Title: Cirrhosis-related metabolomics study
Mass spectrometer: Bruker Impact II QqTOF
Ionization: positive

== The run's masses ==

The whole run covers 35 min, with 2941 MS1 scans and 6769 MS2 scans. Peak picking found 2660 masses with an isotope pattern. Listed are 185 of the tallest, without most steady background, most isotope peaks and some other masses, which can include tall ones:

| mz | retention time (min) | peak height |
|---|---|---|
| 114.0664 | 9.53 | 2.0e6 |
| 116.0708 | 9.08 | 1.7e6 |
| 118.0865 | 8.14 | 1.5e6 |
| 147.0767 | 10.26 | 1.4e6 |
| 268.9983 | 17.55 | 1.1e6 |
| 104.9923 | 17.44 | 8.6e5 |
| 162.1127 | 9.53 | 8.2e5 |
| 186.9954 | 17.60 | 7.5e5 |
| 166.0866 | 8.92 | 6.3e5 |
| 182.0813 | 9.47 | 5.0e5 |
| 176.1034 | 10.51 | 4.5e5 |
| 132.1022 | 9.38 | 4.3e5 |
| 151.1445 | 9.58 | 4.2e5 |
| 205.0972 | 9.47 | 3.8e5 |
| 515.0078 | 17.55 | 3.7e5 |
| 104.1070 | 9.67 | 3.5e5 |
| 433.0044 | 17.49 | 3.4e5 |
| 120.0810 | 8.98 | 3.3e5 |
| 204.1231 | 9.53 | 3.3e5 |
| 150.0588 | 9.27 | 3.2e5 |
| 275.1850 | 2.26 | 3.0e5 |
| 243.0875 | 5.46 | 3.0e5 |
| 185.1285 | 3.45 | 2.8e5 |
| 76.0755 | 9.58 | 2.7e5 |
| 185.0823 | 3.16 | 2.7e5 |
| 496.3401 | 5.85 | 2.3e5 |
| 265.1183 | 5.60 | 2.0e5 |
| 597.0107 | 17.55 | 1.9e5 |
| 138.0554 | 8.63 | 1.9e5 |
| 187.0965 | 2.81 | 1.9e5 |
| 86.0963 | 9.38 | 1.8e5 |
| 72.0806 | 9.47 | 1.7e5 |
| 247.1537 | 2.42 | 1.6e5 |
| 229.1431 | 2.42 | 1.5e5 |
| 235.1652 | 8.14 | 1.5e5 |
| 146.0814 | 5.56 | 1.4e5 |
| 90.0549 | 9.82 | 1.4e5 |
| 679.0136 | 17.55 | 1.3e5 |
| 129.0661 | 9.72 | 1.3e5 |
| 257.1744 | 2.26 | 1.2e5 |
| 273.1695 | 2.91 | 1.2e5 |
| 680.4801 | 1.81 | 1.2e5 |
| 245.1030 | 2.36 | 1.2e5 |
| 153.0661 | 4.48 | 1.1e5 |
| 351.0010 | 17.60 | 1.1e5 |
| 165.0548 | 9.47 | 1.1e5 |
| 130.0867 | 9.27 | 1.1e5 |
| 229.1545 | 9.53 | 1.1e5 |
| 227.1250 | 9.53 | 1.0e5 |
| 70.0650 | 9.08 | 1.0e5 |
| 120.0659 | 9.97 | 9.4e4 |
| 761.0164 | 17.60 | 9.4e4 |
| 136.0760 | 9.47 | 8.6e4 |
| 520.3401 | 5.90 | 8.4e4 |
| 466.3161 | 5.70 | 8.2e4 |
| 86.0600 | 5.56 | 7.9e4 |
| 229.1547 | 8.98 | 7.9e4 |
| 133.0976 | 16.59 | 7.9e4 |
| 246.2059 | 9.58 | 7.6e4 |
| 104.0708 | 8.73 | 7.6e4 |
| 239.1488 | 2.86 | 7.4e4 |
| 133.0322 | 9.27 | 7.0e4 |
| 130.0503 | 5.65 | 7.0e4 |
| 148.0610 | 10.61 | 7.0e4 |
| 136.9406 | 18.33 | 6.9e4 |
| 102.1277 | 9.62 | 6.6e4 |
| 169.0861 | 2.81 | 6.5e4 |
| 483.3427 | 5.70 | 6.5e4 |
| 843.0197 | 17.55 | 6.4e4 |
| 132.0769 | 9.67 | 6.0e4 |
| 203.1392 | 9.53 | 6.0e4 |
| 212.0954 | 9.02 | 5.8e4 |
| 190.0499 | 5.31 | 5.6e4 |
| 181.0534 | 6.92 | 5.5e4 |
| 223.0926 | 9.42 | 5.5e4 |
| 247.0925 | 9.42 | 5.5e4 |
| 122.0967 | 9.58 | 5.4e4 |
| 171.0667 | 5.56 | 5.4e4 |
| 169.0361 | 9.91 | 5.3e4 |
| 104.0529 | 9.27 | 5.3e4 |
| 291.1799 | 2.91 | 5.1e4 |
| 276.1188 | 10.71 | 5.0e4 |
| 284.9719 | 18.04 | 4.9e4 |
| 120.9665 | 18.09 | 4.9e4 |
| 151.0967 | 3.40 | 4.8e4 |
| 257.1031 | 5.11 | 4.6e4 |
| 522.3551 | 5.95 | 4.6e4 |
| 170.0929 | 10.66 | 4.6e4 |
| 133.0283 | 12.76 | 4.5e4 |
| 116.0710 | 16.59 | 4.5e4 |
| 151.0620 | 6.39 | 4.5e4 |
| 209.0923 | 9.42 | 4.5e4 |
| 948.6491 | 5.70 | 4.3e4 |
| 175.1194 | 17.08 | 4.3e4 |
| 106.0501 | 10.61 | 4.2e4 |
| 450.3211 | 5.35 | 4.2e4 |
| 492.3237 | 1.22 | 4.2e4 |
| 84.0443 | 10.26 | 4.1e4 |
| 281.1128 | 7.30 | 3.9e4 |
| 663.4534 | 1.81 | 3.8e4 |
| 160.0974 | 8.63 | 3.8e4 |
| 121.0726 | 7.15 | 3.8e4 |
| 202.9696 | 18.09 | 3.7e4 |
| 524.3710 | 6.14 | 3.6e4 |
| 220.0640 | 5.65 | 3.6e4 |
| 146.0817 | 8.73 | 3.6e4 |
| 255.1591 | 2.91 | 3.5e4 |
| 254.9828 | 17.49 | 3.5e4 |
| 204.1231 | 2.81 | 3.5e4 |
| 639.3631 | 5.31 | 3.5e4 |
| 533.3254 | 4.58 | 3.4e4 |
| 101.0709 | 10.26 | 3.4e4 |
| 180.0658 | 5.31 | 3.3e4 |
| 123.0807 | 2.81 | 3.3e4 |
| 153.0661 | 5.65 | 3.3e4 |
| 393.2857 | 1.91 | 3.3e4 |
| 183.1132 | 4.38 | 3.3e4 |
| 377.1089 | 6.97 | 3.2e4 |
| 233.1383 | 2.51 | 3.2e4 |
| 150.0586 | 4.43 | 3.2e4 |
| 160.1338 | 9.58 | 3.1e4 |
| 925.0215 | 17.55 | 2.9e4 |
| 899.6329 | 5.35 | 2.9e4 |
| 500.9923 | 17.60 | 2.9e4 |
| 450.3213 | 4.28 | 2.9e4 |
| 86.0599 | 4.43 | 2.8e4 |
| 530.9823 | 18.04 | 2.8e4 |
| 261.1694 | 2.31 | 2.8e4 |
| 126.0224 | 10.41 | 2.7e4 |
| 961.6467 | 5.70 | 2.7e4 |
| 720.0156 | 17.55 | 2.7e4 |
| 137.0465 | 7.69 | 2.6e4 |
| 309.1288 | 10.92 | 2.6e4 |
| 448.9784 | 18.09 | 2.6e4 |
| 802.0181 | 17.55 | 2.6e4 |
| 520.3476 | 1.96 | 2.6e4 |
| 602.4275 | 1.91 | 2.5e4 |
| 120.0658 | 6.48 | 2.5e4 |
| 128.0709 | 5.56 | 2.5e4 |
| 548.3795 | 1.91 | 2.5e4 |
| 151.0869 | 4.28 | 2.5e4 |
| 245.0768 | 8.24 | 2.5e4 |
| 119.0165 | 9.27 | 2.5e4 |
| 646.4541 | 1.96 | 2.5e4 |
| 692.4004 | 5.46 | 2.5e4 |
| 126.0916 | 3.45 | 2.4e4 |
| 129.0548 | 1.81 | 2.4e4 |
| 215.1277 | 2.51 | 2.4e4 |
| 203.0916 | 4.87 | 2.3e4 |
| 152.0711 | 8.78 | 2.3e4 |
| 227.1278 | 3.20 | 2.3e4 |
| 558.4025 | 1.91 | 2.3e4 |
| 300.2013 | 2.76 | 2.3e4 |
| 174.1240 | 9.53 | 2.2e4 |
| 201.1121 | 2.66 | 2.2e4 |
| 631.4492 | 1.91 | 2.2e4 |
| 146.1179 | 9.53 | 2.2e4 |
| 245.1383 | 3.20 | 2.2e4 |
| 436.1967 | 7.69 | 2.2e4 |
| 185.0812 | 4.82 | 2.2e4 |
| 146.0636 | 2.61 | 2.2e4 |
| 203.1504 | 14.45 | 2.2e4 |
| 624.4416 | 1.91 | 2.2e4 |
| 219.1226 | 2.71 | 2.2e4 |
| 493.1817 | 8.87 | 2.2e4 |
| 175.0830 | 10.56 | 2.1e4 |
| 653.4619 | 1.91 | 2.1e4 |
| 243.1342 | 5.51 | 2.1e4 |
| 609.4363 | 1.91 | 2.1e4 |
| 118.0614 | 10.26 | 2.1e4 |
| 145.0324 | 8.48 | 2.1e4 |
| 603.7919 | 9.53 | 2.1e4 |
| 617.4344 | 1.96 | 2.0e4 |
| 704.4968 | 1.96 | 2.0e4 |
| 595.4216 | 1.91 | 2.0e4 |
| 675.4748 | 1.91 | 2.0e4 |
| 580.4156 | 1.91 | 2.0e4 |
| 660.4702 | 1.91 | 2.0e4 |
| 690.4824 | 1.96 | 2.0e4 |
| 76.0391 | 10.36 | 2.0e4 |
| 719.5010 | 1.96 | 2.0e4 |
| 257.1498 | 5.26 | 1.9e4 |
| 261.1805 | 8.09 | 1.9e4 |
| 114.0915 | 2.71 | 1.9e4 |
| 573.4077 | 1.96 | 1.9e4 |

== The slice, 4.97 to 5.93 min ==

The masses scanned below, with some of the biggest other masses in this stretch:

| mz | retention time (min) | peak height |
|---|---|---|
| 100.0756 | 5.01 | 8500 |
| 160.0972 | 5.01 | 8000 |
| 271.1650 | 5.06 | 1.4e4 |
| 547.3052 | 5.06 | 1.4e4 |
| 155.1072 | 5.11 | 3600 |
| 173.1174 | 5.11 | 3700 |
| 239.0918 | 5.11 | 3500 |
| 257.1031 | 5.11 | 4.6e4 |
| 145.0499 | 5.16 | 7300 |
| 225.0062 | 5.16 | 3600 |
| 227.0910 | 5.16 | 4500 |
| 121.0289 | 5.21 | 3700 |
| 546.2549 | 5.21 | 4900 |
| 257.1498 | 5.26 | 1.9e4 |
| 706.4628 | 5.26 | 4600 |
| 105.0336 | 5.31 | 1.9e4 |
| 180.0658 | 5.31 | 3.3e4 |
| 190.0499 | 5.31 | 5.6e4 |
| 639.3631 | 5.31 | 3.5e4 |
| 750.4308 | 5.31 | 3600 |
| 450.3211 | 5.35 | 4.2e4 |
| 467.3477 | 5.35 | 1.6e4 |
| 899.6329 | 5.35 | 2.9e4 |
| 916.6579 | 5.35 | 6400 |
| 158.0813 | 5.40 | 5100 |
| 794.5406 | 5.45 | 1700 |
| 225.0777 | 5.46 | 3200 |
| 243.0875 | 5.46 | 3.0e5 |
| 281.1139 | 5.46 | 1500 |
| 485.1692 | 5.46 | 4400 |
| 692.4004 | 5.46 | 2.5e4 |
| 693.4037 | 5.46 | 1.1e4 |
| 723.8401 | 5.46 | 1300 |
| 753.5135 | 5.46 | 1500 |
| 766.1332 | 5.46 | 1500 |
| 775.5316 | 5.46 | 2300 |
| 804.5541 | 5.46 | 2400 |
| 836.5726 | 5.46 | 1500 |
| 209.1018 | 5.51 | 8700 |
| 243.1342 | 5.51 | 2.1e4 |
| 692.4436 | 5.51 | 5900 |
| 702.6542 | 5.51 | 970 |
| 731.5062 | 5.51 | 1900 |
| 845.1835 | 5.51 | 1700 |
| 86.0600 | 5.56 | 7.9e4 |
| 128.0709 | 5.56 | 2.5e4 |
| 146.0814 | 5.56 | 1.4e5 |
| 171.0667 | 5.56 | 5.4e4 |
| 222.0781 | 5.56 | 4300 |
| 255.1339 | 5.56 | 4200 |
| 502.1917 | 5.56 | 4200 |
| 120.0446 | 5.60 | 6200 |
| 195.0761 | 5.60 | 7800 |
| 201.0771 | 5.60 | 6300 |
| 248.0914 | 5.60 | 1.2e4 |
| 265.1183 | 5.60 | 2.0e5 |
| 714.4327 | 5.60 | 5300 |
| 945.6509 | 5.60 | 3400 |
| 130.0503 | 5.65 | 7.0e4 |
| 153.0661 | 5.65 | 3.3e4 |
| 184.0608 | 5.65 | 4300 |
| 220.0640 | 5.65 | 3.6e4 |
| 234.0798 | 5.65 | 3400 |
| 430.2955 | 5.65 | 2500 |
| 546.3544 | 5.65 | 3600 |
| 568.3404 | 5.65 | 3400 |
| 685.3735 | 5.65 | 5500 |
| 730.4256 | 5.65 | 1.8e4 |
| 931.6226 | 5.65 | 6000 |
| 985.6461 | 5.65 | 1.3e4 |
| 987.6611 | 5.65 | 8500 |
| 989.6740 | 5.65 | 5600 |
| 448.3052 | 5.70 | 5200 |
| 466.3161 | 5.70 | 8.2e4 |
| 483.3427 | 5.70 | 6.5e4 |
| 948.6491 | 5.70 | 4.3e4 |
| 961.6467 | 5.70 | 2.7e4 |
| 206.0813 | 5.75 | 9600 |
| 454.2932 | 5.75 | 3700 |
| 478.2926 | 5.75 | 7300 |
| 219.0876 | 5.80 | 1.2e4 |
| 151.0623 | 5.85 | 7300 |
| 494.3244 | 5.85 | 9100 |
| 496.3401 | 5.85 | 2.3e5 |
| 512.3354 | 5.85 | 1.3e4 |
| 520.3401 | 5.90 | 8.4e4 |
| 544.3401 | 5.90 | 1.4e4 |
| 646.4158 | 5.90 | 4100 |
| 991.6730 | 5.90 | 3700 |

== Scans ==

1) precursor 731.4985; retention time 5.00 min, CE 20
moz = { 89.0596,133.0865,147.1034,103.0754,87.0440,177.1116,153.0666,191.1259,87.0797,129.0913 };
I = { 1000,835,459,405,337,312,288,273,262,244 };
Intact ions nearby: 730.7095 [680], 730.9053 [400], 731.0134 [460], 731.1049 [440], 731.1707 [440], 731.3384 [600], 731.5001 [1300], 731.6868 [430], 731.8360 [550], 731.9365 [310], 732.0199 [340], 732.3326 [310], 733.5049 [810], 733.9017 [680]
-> Fragments with one fitting formula: 89.0596 C4H9O2+, 87.0440 C4H7O2+. Possible markers: 89.0596 (polyethylene glycol unit). The spectrum may be mixed.

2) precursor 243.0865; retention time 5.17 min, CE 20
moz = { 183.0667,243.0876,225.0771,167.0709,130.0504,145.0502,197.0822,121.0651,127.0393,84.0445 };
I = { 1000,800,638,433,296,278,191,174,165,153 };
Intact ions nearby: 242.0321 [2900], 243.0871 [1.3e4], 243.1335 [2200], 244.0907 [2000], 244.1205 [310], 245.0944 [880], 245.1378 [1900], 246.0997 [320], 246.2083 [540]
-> Tentatively 3-([1,2,4]triazolo[3,4-a]phthalazin-3-yl)propanoic acid, O=C(O)CCc1nnc2c3ccccc3cnn12 (C12H10N4O2, [M+H]+). (p = 0.51). Class: Diazanaphthalenes. A better scan would help confirm this.
Annotated peaks: m/z 84.0445 C4H6NO+; m/z 121.0651 C8H9O+; m/z 145.0502 C7H5N4+ loss of C5H6O2; m/z 183.0667 C10H7N4+ loss of C2H4O2; m/z 197.0822 C11H9N4+ loss of CH2O2; m/z 225.0771 C12H9N4O+ loss of H2O; m/z 243.0876 C12H11N4O2+ (precursor)
Ranked candidates for C12H10N4O2 [M+H]+: 3-([1,2,4]triazolo[3,4-a]phthalazin-3-yl)propanoic acid, O=C(O)CCc1nnc2c3ccccc3cnn12: 0.51; O=C(O)CCN1N=Cc2cccc3cnnc1c23: 0.10; 3-([1,2,4]triazolo[1,5-c]quinazolin-2-yl)propanoic acid, O=C(O)CCc1nc2c3ccccc3ncn2n1: 0.05; none of these: 0.34

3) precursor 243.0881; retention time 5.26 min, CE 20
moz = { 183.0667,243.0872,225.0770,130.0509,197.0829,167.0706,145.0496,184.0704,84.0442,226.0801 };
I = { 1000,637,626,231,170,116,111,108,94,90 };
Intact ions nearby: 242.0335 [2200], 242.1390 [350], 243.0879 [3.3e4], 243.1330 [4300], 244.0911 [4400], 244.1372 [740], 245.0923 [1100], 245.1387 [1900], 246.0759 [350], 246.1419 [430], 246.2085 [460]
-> Tentatively 3-([1,2,4]triazolo[3,4-a]phthalazin-3-yl)propanoic acid, O=C(O)CCc1nnc2c3ccccc3cnn12 (C12H10N4O2, [M+H]+). (p = 0.53). Class: Diazanaphthalenes.
Annotated peaks: m/z 84.0442 C4H6NO+; m/z 145.0496 C7H5N4+ loss of C5H6O2; m/z 183.0667 C10H7N4+ loss of C2H4O2; m/z 197.0829 C11H9N4+ loss of CH2O2; m/z 225.0770 C12H9N4O+ loss of H2O; m/z 243.0872 C12H11N4O2+ (precursor)
Ranked candidates for C12H10N4O2 [M+H]+: 3-([1,2,4]triazolo[3,4-a]phthalazin-3-yl)propanoic acid, O=C(O)CCc1nnc2c3ccccc3cnn12: 0.53; O=C(O)CCN1N=Cc2cccc3cnnc1c23: 0.11; 3-([1,2,4]triazolo[1,5-c]quinazolin-2-yl)propanoic acid, O=C(O)CCc1nc2c3ccccc3ncn2n1: 0.06; none of these: 0.30

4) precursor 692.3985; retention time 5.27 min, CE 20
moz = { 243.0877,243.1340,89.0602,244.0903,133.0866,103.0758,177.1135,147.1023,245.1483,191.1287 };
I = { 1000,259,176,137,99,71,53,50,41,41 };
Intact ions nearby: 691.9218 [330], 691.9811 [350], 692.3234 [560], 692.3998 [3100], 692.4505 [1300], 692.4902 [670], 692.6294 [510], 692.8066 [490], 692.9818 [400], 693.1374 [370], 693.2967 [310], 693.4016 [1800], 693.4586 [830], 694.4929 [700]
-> Candidate ion formulas, none certain: C30H63NO14P+, score 0.36. Fragments with one fitting formula: 89.0602 C4H9O2+. Possible markers: 89.0602 (polyethylene glycol unit). The spectrum may be mixed.

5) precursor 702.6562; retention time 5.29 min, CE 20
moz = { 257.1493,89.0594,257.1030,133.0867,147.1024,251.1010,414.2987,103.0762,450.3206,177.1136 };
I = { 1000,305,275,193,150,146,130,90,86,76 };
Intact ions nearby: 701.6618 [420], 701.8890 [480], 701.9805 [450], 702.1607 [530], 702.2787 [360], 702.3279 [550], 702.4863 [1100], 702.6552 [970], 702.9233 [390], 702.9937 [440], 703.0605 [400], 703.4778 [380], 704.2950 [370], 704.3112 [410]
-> Fragments with one fitting formula: 89.0594 C4H9O2+. Possible markers: 89.0594 (polyethylene glycol unit). The spectrum may be mixed.

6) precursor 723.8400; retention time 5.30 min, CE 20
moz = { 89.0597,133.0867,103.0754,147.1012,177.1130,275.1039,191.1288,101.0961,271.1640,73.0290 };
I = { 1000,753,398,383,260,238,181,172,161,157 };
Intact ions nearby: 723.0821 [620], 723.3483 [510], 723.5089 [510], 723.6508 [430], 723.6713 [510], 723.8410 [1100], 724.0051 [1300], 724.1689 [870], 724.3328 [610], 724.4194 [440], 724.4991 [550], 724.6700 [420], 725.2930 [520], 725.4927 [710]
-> Fragments with one fitting formula: 89.0597 C4H9O2+, 73.0290 C3H5O2+. Possible markers: 89.0597 (polyethylene glycol unit). The spectrum may be mixed.

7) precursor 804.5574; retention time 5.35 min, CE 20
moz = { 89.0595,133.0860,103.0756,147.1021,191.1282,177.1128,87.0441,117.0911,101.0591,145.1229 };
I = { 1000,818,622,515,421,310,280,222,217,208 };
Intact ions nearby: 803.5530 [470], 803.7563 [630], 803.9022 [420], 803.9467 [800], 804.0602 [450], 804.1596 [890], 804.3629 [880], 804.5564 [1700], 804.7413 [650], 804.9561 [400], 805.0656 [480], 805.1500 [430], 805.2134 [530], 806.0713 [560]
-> Fragments with one fitting formula: 89.0595 C4H9O2+, 87.0441 C4H7O2+. Possible markers: 89.0595 (polyethylene glycol unit). The spectrum may be mixed.

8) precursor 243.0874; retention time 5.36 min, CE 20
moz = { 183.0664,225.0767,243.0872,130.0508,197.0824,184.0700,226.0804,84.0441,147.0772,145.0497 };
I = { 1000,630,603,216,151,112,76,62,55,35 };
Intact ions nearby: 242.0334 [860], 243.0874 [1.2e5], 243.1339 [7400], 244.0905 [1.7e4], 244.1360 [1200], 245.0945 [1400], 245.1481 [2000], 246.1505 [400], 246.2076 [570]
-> Tentatively 3-([1,2,4]triazolo[3,4-a]phthalazin-3-yl)propanoic acid, O=C(O)CCc1nnc2c3ccccc3cnn12 (C12H10N4O2, [M+H]+). (p = 0.55). Class: Diazanaphthalenes.
Annotated peaks: m/z 84.0441 C4H6NO+; m/z 183.0664 C10H7N4+ loss of C2H4O2; m/z 197.0824 C11H9N4+ loss of CH2O2; m/z 225.0767 C12H9N4O+ loss of H2O; m/z 243.0872 C12H11N4O2+ (precursor)
Ranked candidates for C12H10N4O2 [M+H]+: 3-([1,2,4]triazolo[3,4-a]phthalazin-3-yl)propanoic acid, O=C(O)CCc1nnc2c3ccccc3cnn12: 0.55; O=C(O)CCN1N=Cc2cccc3cnnc1c23: 0.11; 3-([1,2,4]triazolo[1,5-c]quinazolin-2-yl)propanoic acid, O=C(O)CCc1nc2c3ccccc3ncn2n1: 0.06; none of these: 0.28

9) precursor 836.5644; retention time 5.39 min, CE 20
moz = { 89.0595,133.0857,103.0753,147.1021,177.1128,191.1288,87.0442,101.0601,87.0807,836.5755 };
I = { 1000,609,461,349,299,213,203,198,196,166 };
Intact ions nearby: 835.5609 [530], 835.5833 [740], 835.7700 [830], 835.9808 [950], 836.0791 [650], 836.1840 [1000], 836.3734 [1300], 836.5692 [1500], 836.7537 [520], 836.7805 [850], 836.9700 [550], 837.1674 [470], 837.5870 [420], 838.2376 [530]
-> Fragments with one fitting formula: 89.0595 C4H9O2+, 87.0442 C4H7O2+. Possible markers: 89.0595 (polyethylene glycol unit). The spectrum may be mixed.

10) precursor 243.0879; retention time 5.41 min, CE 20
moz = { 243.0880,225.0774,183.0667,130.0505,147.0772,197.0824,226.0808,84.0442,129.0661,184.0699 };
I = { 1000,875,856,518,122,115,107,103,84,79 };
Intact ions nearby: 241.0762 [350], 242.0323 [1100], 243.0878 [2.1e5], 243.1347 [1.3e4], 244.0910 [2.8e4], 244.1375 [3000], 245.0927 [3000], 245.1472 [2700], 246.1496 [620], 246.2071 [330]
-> Tentatively 3-([1,2,4]triazolo[3,4-a]phthalazin-3-yl)propanoic acid, O=C(O)CCc1nnc2c3ccccc3cnn12 (C12H10N4O2, [M+H]+). (p = 0.51). Class: Diazanaphthalenes. A better scan would help confirm this.
Annotated peaks: m/z 84.0442 C4H6NO+; m/z 183.0667 C10H7N4+ loss of C2H4O2; m/z 197.0824 C11H9N4+ loss of CH2O2; m/z 225.0774 C12H9N4O+ loss of H2O; m/z 243.0880 C12H11N4O2+ (precursor)
Ranked candidates for C12H10N4O2 [M+H]+: 3-([1,2,4]triazolo[3,4-a]phthalazin-3-yl)propanoic acid, O=C(O)CCc1nnc2c3ccccc3cnn12: 0.51; O=C(O)CCN1N=Cc2cccc3cnnc1c23: 0.10; 3-([1,2,4]triazolo[1,5-c]quinazolin-2-yl)propanoic acid, O=C(O)CCc1nc2c3ccccc3ncn2n1: 0.05; none of these: 0.34

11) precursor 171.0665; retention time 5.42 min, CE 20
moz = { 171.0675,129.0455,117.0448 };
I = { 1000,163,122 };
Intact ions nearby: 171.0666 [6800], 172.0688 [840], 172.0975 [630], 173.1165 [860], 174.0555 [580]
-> Ion C9H7N4+, likely [M+H]+ of C9H6N4; structure open. A better scan would help confirm this. (p = 0.93).
Annotated peaks: m/z 117.0448 C7H5N2+ loss of C2H2N2; m/z 129.0455 C8H5N2+ loss of CH2N2; m/z 171.0675 C9H7N4+ (precursor)
Ranked candidates for C9H6N4 [M+H]+: [1,2,4]triazolo[3,4-a]phthalazine, c1ccc2c(c1)cnn1cnnc21: 0.18; 3-(1,2,4-triazol-4-yl)benzonitrile, N#Cc1cccc(-n2cnnc2)c1: 0.04; none of these: 0.78

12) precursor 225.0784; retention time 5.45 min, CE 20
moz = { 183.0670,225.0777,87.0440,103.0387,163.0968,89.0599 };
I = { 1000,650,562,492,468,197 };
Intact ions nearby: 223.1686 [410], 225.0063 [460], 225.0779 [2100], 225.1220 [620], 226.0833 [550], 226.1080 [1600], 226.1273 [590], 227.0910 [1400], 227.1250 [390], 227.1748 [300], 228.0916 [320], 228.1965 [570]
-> This mass peaks at the same time as that of scan 2, whose fragments include this mass, so it may be a piece broken off in the ion source. Going by this scan only: Candidate ion formulas, none certain: C11H13O5+, score 0.10. Losses from the precursor: C2H2O to 183.0670. Fragments with one fitting formula: 103.0387 C4H7O3+, 89.0599 C4H9O2+, 87.0440 C4H7O2+. Possible markers: 89.0599 (polyethylene glycol unit).

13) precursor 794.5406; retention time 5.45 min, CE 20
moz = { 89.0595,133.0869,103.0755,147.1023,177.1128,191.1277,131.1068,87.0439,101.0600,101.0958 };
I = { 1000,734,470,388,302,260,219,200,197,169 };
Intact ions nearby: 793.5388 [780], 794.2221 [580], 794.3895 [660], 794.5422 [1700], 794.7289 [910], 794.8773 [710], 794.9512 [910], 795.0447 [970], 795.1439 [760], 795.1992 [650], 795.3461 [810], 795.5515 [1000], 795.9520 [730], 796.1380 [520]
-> Fragments with one fitting formula: 89.0595 C4H9O2+, 87.0439 C4H7O2+. Possible markers: 89.0595 (polyethylene glycol unit). The spectrum may be mixed.

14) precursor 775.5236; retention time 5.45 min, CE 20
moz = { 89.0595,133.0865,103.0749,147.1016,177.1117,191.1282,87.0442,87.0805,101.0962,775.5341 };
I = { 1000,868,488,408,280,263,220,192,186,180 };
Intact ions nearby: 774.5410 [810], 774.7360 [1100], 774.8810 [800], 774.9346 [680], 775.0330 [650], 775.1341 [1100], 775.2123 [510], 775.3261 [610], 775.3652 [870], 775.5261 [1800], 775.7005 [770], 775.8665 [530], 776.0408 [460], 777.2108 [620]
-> Fragments with one fitting formula: 89.0595 C4H9O2+, 87.0442 C4H7O2+. Possible markers: 89.0595 (polyethylene glycol unit). The spectrum may be mixed.

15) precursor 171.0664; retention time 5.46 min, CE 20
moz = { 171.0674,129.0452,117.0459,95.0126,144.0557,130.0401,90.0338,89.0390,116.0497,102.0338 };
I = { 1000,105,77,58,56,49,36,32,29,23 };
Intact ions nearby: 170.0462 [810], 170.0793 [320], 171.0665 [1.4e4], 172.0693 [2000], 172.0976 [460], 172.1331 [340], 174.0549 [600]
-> Composition C9H7N4+; not identified further. (p = 0.99).
Annotated peaks: m/z 89.0390 C7H5+ loss of C2H2N4; m/z 90.0338 C6H4N+ loss of C3H3N3; m/z 102.0338 C7H4N+ loss of C2H3N3; m/z 116.0497 C8H6N+ loss of CHN3; m/z 117.0459 C7H5N2+ loss of C2H2N2; m/z 129.0452 C8H5N2+ loss of CH2N2; m/z 130.0401 C7H4N3+ loss of C2H3N; m/z 144.0557 C8H6N3+ loss of HCN; m/z 171.0674 C9H7N4+ (precursor)

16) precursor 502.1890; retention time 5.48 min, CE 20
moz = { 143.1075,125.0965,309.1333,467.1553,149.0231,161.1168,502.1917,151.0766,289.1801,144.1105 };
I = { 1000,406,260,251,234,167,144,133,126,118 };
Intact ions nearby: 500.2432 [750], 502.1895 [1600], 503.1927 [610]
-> Ion C22H32NO12+, likely [M+NH4]+ of C22H28O12; structure open. (p = 0.95). Class: Organooxygen compounds.
Annotated peaks: m/z 125.0965 C8H13O+; m/z 143.1075 C8H15O2+; m/z 149.0231 C8H5O3+; m/z 151.0766 C9H11O2+; m/z 161.1168 C8H17O3+; m/z 289.1801 C18H25O3+; m/z 309.1333 C16H21O6+; m/z 467.1553 C22H27O11+ loss of H2O + NH3; m/z 502.1917 C22H32NO12+ (precursor)

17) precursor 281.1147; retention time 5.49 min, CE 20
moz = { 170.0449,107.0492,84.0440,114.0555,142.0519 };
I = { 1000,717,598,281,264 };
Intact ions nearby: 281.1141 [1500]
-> Ion C13H17N2O5+, likely [M+H]+ of C13H16N2O5; structure open. (p = 0.96). Class: Carboxylic acids and derivatives.
Annotated peaks: m/z 84.0440 C4H6NO+; m/z 107.0492 C7H7O+; m/z 114.0555 C5H8NO2+; m/z 142.0519 C6H8NO3+; m/z 170.0449 C7H8NO4+
Ranked candidates for C13H16N2O5 [M+H]+: 5-amino-5-oxo-2-[(2-phenoxyacetyl)amino]pentanoic acid, NC(=O)CCC(NC(=O)COc1ccccc1)C(=O)O (in silico): 0.22; none of these: 0.78

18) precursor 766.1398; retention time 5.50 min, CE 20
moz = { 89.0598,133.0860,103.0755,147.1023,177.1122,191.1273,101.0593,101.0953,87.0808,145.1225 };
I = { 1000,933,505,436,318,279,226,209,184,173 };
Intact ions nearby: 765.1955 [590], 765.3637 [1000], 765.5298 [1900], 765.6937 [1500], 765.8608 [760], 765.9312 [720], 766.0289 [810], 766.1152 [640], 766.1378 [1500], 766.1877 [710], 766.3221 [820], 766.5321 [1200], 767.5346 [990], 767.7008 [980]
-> Fragments with one fitting formula: 89.0598 C4H9O2+. Possible markers: 89.0598 (polyethylene glycol unit). The spectrum may be mixed.

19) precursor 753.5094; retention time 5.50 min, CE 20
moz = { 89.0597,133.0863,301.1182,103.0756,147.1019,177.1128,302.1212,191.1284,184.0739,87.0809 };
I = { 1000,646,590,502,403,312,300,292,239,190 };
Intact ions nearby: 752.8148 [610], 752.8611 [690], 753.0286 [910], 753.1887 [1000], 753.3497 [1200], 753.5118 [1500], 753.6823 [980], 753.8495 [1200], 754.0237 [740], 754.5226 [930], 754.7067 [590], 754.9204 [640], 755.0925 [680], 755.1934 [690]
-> Candidate ion formulas, none certain: C42H74O9P+, score 0.09. Fragments with one fitting formula: 89.0597 C4H9O2+. Possible markers: 89.0597 (polyethylene glycol unit). The spectrum may be mixed.

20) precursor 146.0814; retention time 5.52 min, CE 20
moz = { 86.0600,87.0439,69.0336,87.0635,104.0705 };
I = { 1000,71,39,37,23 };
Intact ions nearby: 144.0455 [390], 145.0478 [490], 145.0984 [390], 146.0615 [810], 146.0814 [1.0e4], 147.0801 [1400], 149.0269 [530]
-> 4-acetamidobutanoate, C6H11NO3, [M+H]+, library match (level 2). SMILES C(=O)(O)CCCNC(C)=O. (Organic acids and derivatives / Carboxylic acids and derivatives).
Annotated peaks: m/z 69.0336 C4H5O+ loss of C2H7NO2; m/z 86.0600 C4H8NO+ (piece *CCNC(C)=O); m/z 87.0439 C4H7O2+ (piece *CCCC(=O)O); m/z 104.0705 C4H10NO2+ loss of C2H2O

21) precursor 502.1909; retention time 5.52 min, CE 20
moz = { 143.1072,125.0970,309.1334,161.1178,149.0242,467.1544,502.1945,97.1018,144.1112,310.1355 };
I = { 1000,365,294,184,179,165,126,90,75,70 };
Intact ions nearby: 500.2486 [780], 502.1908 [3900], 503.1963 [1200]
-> Ion C22H32NO12+, likely [M+NH4]+ of C22H28O12; structure open. (p = 0.97). Class: Organooxygen compounds.
Annotated peaks: m/z 97.1018 C7H13+; m/z 125.0970 C8H13O+; m/z 143.1072 C8H15O2+; m/z 149.0242 C8H5O3+; m/z 161.1178 C8H17O3+; m/z 309.1334 C16H21O6+; m/z 467.1544 C22H27O11+ loss of H2O + NH3; m/z 502.1945 C22H32NO12+ (precursor)

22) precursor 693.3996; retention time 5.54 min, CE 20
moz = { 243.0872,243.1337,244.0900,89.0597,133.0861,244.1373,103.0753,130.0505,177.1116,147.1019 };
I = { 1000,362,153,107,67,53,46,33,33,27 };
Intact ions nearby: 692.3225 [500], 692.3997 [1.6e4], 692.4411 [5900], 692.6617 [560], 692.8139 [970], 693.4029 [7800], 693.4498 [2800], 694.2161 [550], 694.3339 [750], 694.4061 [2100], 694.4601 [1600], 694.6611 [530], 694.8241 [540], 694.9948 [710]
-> Fragments with one fitting formula: 89.0597 C4H9O2+.

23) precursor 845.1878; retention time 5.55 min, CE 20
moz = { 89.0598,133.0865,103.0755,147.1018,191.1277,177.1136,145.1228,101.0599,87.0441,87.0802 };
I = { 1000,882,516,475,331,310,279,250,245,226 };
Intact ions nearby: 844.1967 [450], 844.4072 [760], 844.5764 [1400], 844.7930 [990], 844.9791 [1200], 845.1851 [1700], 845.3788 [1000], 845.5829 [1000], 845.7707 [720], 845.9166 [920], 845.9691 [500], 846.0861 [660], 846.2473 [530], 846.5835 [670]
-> Fragments with one fitting formula: 89.0598 C4H9O2+, 87.0441 C4H7O2+. Possible markers: 89.0598 (polyethylene glycol unit). The spectrum may be mixed.

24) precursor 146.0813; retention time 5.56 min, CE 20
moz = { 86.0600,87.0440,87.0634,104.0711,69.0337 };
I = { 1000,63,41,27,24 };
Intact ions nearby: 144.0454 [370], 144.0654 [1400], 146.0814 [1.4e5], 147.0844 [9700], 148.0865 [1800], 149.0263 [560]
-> Putatively 4-acetamidobutanoate (C6H11NO3, [M+H]+): CC(=O)NCCCC(=O)O. (Organic acids and derivatives > Carboxylic acids and derivatives).
Annotated peaks: m/z 69.0337 C4H5O+ loss of C2H7NO2; m/z 86.0600 C4H8NO+ (piece *CCNC(C)=O); m/z 87.0440 C4H7O2+ (piece *CCCC(=O)O); m/z 104.0711 C4H10NO2+ loss of C2H2O

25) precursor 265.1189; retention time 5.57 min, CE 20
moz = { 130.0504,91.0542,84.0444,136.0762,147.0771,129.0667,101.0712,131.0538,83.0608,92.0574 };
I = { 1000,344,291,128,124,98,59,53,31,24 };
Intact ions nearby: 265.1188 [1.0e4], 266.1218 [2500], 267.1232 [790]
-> Neutral formula C13H16N2O4 ([M+H]+); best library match Phenylacetylglutamine, SMILES NC(=O)CCC(NC(=O)Cc1ccccc1)C(=O)O. Belongs to Organic acids and derivatives / Carboxylic acids and derivatives.
Annotated peaks: m/z 83.0608 C4H7N2+; m/z 84.0444 C4H6NO+; m/z 91.0542 C7H7+ benzyl/tropylium; m/z 101.0712 C4H9N2O+; m/z 129.0667 C5H9N2O2+; m/z 130.0504 C5H8NO3+ (piece *C(CCC(N)=O)C(=O)O); m/z 136.0762 C8H10NO+ (piece *NC(=O)Cc1ccccc1); m/z 147.0771 C5H11N2O3+ (piece *NC(CCC(N)=O)C(=O)O)

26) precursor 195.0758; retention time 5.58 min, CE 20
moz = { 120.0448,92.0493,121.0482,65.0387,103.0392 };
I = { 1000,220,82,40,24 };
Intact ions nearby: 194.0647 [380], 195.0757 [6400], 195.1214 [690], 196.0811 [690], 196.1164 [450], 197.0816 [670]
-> [M+H]+ of C9H10N2O3, probably 4-Aminohippuric acid, Nc1ccc(C(=O)NCC(=O)O)cc1. (p = 0.81). Class: Benzene and substituted derivatives.
Annotated peaks: m/z 65.0387 C5H5+; m/z 92.0493 C6H6N+ (piece *c1ccc(N)cc1); m/z 120.0448 C7H6NO+ (piece *C(=O)c1ccc(N)cc1)
Ranked candidates for C9H10N2O3 [M+H]+: 4-Aminohippuric acid, Nc1ccc(C(=O)NCC(=O)O)cc1: 0.81; none of these: 0.19

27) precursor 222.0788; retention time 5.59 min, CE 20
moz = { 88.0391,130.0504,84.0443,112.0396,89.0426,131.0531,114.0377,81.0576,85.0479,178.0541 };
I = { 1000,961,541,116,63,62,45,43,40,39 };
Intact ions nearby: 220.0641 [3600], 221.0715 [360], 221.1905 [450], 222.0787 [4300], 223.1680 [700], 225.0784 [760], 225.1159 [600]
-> Ion C8H16NO4S+, likely [M+H]+ of C8H15NO4S; structure open. (p = 0.98). Class: Carboxylic acids and derivatives.
Annotated peaks: m/z 84.0443 C4H6NO+; m/z 88.0391 C3H6NO2+; m/z 112.0396 C5H6NO2+; m/z 114.0377 C5H8NS+; m/z 130.0504 C5H8NO3+ loss of C3H8OS

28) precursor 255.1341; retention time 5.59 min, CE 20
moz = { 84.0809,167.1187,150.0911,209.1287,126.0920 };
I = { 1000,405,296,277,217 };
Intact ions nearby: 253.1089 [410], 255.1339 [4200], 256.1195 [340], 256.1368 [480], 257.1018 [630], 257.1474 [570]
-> Composition C12H19N2O4+; not identified further. (p = 0.95). Class: Carboxylic acids and derivatives.
Annotated peaks: m/z 84.0809 C5H10N+; m/z 126.0920 C7H12NO+; m/z 150.0911 C9H12NO+; m/z 167.1187 C9H15N2O+ loss of C3H4O3; m/z 209.1287 C11H17N2O2+ loss of CH2O2

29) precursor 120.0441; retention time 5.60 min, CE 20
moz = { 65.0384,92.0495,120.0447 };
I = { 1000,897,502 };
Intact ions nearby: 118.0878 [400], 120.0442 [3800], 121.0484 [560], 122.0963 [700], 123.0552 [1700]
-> Comes out with scan 26, whose fragments include this mass, so it may be a piece formed before the scan. Going by this scan only: Composition C7H6NO+; not identified further. Possibly formed in the source. (p = 1.00).
Annotated peaks: m/z 65.0384 C5H5+ loss of C2HNO; m/z 92.0495 C6H6N+ loss of CO; m/z 120.0447 C7H6NO+ (precursor)

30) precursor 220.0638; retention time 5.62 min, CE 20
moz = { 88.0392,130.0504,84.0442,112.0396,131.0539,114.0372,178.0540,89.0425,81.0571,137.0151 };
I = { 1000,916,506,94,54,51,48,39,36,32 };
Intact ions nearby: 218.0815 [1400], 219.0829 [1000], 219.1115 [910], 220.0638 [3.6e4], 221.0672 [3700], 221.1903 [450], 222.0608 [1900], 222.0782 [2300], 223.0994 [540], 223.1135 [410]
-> Ion C8H14NO4S+, likely [M+H]+ of C8H13NO4S; structure open. (p = 0.96). Class: Carboxylic acids and derivatives.
Annotated peaks: m/z 84.0442 C4H6NO+; m/z 88.0392 C3H6NO2+; m/z 112.0396 C5H6NO2+; m/z 114.0372 C5H8NS+; m/z 130.0504 C5H8NO3+ loss of C3H6OS; m/z 178.0540 C6H12NO3S+ loss of C2H2O
Ranked candidates for C8H13NO4S [M+H]+: N-acetylalliin, C=CCS(=O)CC(NC(C)=O)C(=O)O: 0.13; none of these: 0.87

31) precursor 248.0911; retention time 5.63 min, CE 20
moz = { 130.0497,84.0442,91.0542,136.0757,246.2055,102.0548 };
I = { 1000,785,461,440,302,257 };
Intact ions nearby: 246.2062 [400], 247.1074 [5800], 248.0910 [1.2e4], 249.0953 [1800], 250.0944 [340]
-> [M+H-H2O]+ of C13H15NO5; a weak lead is N-Phenylacetylglutamic acid, O=C(O)CCC(NC(=O)Cc1ccccc1)C(=O)O or something close to it. (p = 0.62). Class: Carboxylic acids and derivatives.
Annotated peaks: m/z 84.0442 C4H6NO+; m/z 91.0542 C7H7+; m/z 102.0548 C4H8NO2+; m/z 130.0497 C5H8NO3+; m/z 136.0757 C8H10NO+
Ranked candidates for C13H15NO5 [M+H-H2O]+: N-Phenylacetylglutamic acid, O=C(O)CCC(NC(=O)Cc1ccccc1)C(=O)O: 0.44; none of these: 0.56

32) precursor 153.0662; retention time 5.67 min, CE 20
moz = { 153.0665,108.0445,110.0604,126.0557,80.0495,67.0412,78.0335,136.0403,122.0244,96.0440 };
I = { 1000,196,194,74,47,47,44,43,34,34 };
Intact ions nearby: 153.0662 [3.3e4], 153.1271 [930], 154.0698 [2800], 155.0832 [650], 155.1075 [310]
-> C7H8N2O2, seen as [M+H]+. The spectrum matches N1-Methyl-2-pyridone-5-carboxamide, Cn1cc(C(=N)O)ccc1=O (MSI level 2). (Pyridines and derivatives).
Annotated peaks: m/z 78.0335 C5H4N+ loss of C2H5NO2; m/z 80.0495 C5H6N+ loss of C2H3NO2; m/z 108.0445 C6H6NO+ loss of CH3NO; m/z 110.0604 C6H8NO+ loss of HNCO; m/z 122.0244 C6H4NO2+ loss of CH5N; m/z 136.0403 C7H6NO2+ loss of NH3; m/z 153.0665 C7H9N2O2+ (precursor)

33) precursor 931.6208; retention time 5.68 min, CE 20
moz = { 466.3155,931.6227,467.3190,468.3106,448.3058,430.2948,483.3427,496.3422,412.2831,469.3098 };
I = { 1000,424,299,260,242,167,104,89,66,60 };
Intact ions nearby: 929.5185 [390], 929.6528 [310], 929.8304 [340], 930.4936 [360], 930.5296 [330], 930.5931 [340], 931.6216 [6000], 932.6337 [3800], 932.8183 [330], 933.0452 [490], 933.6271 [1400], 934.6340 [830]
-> Composition C52H87N2O12+; not identified further. (p = 0.99). Class: Steroids and steroid derivatives.
Annotated peaks: m/z 412.2831 C26H38NO3+; m/z 430.2948 C26H40NO4+; m/z 468.3106 C29H42NO4+; m/z 496.3422 C31H46NO4+; m/z 931.6227 C52H87N2O12+ (precursor)

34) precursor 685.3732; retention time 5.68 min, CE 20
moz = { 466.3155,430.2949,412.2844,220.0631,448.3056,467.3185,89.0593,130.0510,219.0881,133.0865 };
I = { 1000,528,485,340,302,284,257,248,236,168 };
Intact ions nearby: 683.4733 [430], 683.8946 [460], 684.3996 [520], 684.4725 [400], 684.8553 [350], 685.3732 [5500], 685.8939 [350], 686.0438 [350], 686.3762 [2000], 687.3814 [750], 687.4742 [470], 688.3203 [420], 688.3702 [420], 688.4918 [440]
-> Fragments with one fitting formula: 89.0593 C4H9O2+. Possible markers: 89.0593 (polyethylene glycol unit).

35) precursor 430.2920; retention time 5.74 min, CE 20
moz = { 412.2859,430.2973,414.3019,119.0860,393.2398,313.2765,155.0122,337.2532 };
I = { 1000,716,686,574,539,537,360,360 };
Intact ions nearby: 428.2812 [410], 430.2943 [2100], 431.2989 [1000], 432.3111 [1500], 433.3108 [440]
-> Comes out with scan 33, whose fragments include this mass, so it may be a piece broken off in the ion source. Without that clue: Tentative composition C26H40NO4+. This ion alone may not settle the call. (p = 0.67).
Annotated peaks: m/z 119.0860 C9H11+; m/z 337.2532 C24H33O+ loss of C2H7NO3; m/z 412.2859 C26H38NO3+ loss of H2O; m/z 430.2973 C26H40NO4+ (precursor)

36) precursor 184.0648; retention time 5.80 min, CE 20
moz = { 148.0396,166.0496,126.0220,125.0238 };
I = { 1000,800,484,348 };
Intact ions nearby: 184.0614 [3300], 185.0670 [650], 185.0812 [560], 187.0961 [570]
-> Ion C5H14NO4S+, likely [M+H]+ of C5H13NO4S; structure open. Much of the strong signal is not assigned to this ion.

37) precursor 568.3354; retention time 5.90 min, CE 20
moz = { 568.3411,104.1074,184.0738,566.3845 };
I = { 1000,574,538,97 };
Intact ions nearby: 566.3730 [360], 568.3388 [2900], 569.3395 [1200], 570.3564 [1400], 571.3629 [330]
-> Ion C30H51NO7P+, likely [M+H]+ of C30H50NO7P; structure open. (p = 0.84). Class: Glycerophospholipids.
Annotated peaks: m/z 104.1074 C5H14NO+; m/z 184.0738 C5H15NO4P+; m/z 568.3411 C30H51NO7P+ (precursor)

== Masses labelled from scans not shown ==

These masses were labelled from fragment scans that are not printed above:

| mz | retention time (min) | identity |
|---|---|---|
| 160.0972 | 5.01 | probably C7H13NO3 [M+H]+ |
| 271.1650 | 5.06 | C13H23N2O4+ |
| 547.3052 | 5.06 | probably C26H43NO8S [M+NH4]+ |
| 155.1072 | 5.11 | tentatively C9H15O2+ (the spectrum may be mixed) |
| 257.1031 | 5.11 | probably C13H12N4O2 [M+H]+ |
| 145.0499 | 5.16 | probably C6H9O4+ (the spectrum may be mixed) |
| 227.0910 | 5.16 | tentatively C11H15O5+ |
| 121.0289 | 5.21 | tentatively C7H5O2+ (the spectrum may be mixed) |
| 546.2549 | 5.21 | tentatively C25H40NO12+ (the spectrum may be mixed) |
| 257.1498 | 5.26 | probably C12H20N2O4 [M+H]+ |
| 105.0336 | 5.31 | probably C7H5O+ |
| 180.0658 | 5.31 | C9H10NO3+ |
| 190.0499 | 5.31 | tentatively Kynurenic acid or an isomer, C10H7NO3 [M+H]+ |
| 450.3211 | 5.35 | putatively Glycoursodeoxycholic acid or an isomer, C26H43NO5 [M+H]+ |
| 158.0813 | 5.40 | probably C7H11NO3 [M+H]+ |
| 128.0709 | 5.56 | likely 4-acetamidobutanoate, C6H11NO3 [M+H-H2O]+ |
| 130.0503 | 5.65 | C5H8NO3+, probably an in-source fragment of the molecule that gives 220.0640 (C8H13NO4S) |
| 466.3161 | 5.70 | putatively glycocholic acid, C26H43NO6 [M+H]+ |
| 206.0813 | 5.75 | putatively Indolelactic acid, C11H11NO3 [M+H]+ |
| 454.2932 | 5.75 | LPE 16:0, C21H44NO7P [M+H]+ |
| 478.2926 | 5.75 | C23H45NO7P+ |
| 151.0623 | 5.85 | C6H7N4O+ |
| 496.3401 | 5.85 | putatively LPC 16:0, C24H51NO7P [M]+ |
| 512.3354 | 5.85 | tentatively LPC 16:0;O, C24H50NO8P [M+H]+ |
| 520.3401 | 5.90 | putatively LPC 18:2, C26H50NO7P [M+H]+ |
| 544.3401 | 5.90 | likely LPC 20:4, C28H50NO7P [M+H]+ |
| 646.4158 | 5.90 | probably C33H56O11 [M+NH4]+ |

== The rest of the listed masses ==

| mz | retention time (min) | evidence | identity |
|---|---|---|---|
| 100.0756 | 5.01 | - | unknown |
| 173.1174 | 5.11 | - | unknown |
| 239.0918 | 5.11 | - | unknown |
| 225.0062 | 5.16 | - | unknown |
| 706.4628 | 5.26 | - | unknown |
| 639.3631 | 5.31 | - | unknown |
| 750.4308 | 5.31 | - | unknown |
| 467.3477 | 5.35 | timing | probably [M+NH4]+ of the molecule that gives 450.3211 (putatively Glycoursodeoxycholic acid or an isomer) |
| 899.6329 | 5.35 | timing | probably [2M+H]+ of the molecule that gives 450.3211 (putatively Glycoursodeoxycholic acid or an isomer) |
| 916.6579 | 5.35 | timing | probably [2M+NH4]+ of the molecule that gives 450.3211 (putatively Glycoursodeoxycholic acid or an isomer) |
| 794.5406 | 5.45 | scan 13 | unknown |
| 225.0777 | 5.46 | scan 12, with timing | probably an in-source fragment of the molecule that gives 243.0875 (C12H10N4O2) |
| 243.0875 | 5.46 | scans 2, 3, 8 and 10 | tentatively 3-([1,2,4]triazolo[3,4-a]phthalazin-3-yl)propanoic acid, C12H10N4O2 [M+H]+ |
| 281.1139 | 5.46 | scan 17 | probably C13H16N2O5 [M+H]+ |
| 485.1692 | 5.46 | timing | probably [2M+H]+ of the molecule that gives 243.0875 (C12H10N4O2) |
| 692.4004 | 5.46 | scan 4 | unknown |
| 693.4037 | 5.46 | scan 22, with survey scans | probably an isotope peak of 692.4004 |
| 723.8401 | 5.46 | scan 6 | unknown |
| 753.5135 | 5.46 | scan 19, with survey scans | probably an isotope peak of 753.1896 |
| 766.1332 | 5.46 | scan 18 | unknown |
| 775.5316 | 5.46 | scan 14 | unknown |
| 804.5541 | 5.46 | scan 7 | unknown |
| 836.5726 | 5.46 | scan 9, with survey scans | probably an isotope peak of 836.2468 |
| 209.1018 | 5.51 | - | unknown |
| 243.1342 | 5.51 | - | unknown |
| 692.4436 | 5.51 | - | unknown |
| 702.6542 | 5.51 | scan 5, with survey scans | probably an isotope peak of 702.1584 |
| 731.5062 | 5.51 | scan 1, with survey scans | probably an isotope peak of 731.1755 |
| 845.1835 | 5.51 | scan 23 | unknown |
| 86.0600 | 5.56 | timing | probably an in-source fragment of the molecule that gives 146.0814 (putatively 4-acetamidobutanoate) |
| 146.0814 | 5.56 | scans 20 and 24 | putatively 4-acetamidobutanoate, C6H11NO3 [M+H]+ |
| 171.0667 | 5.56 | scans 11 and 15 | probably C9H6N4 [M+H]+ |
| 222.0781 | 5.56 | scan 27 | probably C8H15NO4S [M+H]+ |
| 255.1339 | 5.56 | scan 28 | C12H19N2O4+ |
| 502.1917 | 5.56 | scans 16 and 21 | probably C22H28O12 [M+NH4]+ |
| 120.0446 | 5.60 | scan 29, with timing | C7H6NO+, probably an in-source fragment of the molecule that gives 195.0761 (likely 4-Aminohippuric acid) |
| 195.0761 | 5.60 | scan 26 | likely 4-Aminohippuric acid, C9H10N2O3 [M+H]+ |
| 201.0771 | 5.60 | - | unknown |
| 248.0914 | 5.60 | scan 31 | tentatively N-Phenylacetylglutamic acid or an isomer, C13H15NO5 [M+H-H2O]+ |
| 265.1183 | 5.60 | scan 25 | putatively Phenylacetylglutamine, C13H16N2O4 [M+H]+ |
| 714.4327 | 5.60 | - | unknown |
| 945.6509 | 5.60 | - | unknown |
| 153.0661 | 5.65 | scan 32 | putatively N1-Methyl-2-pyridone-5-carboxamide, C7H8N2O2 [M+H]+ |
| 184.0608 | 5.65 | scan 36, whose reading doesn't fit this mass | unknown |
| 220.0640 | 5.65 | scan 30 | probably C8H13NO4S [M+H]+ |
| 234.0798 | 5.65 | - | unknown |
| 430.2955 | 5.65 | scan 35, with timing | probably [M+H-2H2O]+ of the molecule that gives 466.3161 (putatively glycocholic acid) |
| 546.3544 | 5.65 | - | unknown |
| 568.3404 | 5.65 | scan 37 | probably C30H50NO7P [M+H]+ |
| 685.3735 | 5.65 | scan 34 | unknown |
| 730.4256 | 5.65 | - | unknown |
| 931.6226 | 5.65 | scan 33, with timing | probably [2M+H]+ of the molecule that gives 466.3161 (putatively glycocholic acid) |
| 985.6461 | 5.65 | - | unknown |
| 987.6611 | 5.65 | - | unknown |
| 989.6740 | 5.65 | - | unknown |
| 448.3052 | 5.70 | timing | probably [M+H-H2O]+ of the molecule that gives 466.3161 (putatively glycocholic acid) |
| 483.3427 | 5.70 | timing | probably [M+NH4]+ of the molecule that gives 466.3161 (putatively glycocholic acid) |
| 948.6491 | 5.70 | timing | probably [2M+NH4]+ of the molecule that gives 466.3161 (putatively glycocholic acid) |
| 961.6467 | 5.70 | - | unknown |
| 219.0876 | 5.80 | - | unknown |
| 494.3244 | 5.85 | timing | probably [M+H-H2O]+ of the molecule that gives 512.3354 (tentatively LPC 16:0;O) |
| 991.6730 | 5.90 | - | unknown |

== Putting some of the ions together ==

- At 5.35 min, 4 masses probably come from one molecule, putatively Glycoursodeoxycholic acid or an isomer (C26H43NO5): 450.3211 [M+H]+, 467.3477 [M+NH4]+, 899.6329 [2M+H]+ and 916.6579 [2M+NH4]+.
- At 5.46 min, 3 masses probably come from one molecule, tentatively 3-([1,2,4]triazolo[3,4-a]phthalazin-3-yl)propanoic acid (C12H10N4O2): 243.0875 [M+H]+, 485.1692 [2M+H]+ and 225.0777 fragment.
- At 5.56 min, 2 masses probably come from one molecule, putatively 4-acetamidobutanoate (C6H11NO3): 146.0814 [M+H]+ and 86.0600 fragment.
- At 5.60 min, 2 masses probably come from one molecule, likely 4-Aminohippuric acid (C9H10N2O3): 195.0761 [M+H]+ and 120.0446 fragment.
- At 5.65 min, 2 masses probably come from one molecule, C8H13NO4S: 220.0640 [M+H]+ and 130.0503 fragment.
- At 5.70 min, 6 masses probably come from one molecule, putatively glycocholic acid (C26H43NO6): 466.3161 [M+H]+, 483.3427 [M+NH4]+, 448.3052 [M+H-H2O]+, 430.2955 [M+H-2H2O]+, 931.6226 [2M+H]+ and 948.6491 [2M+NH4]+.
- At 5.85 min, 2 masses probably come from one molecule, tentatively LPC 16:0;O (C24H50NO8P): 512.3354 [M+H]+ and 494.3244 [M+H-H2O]+.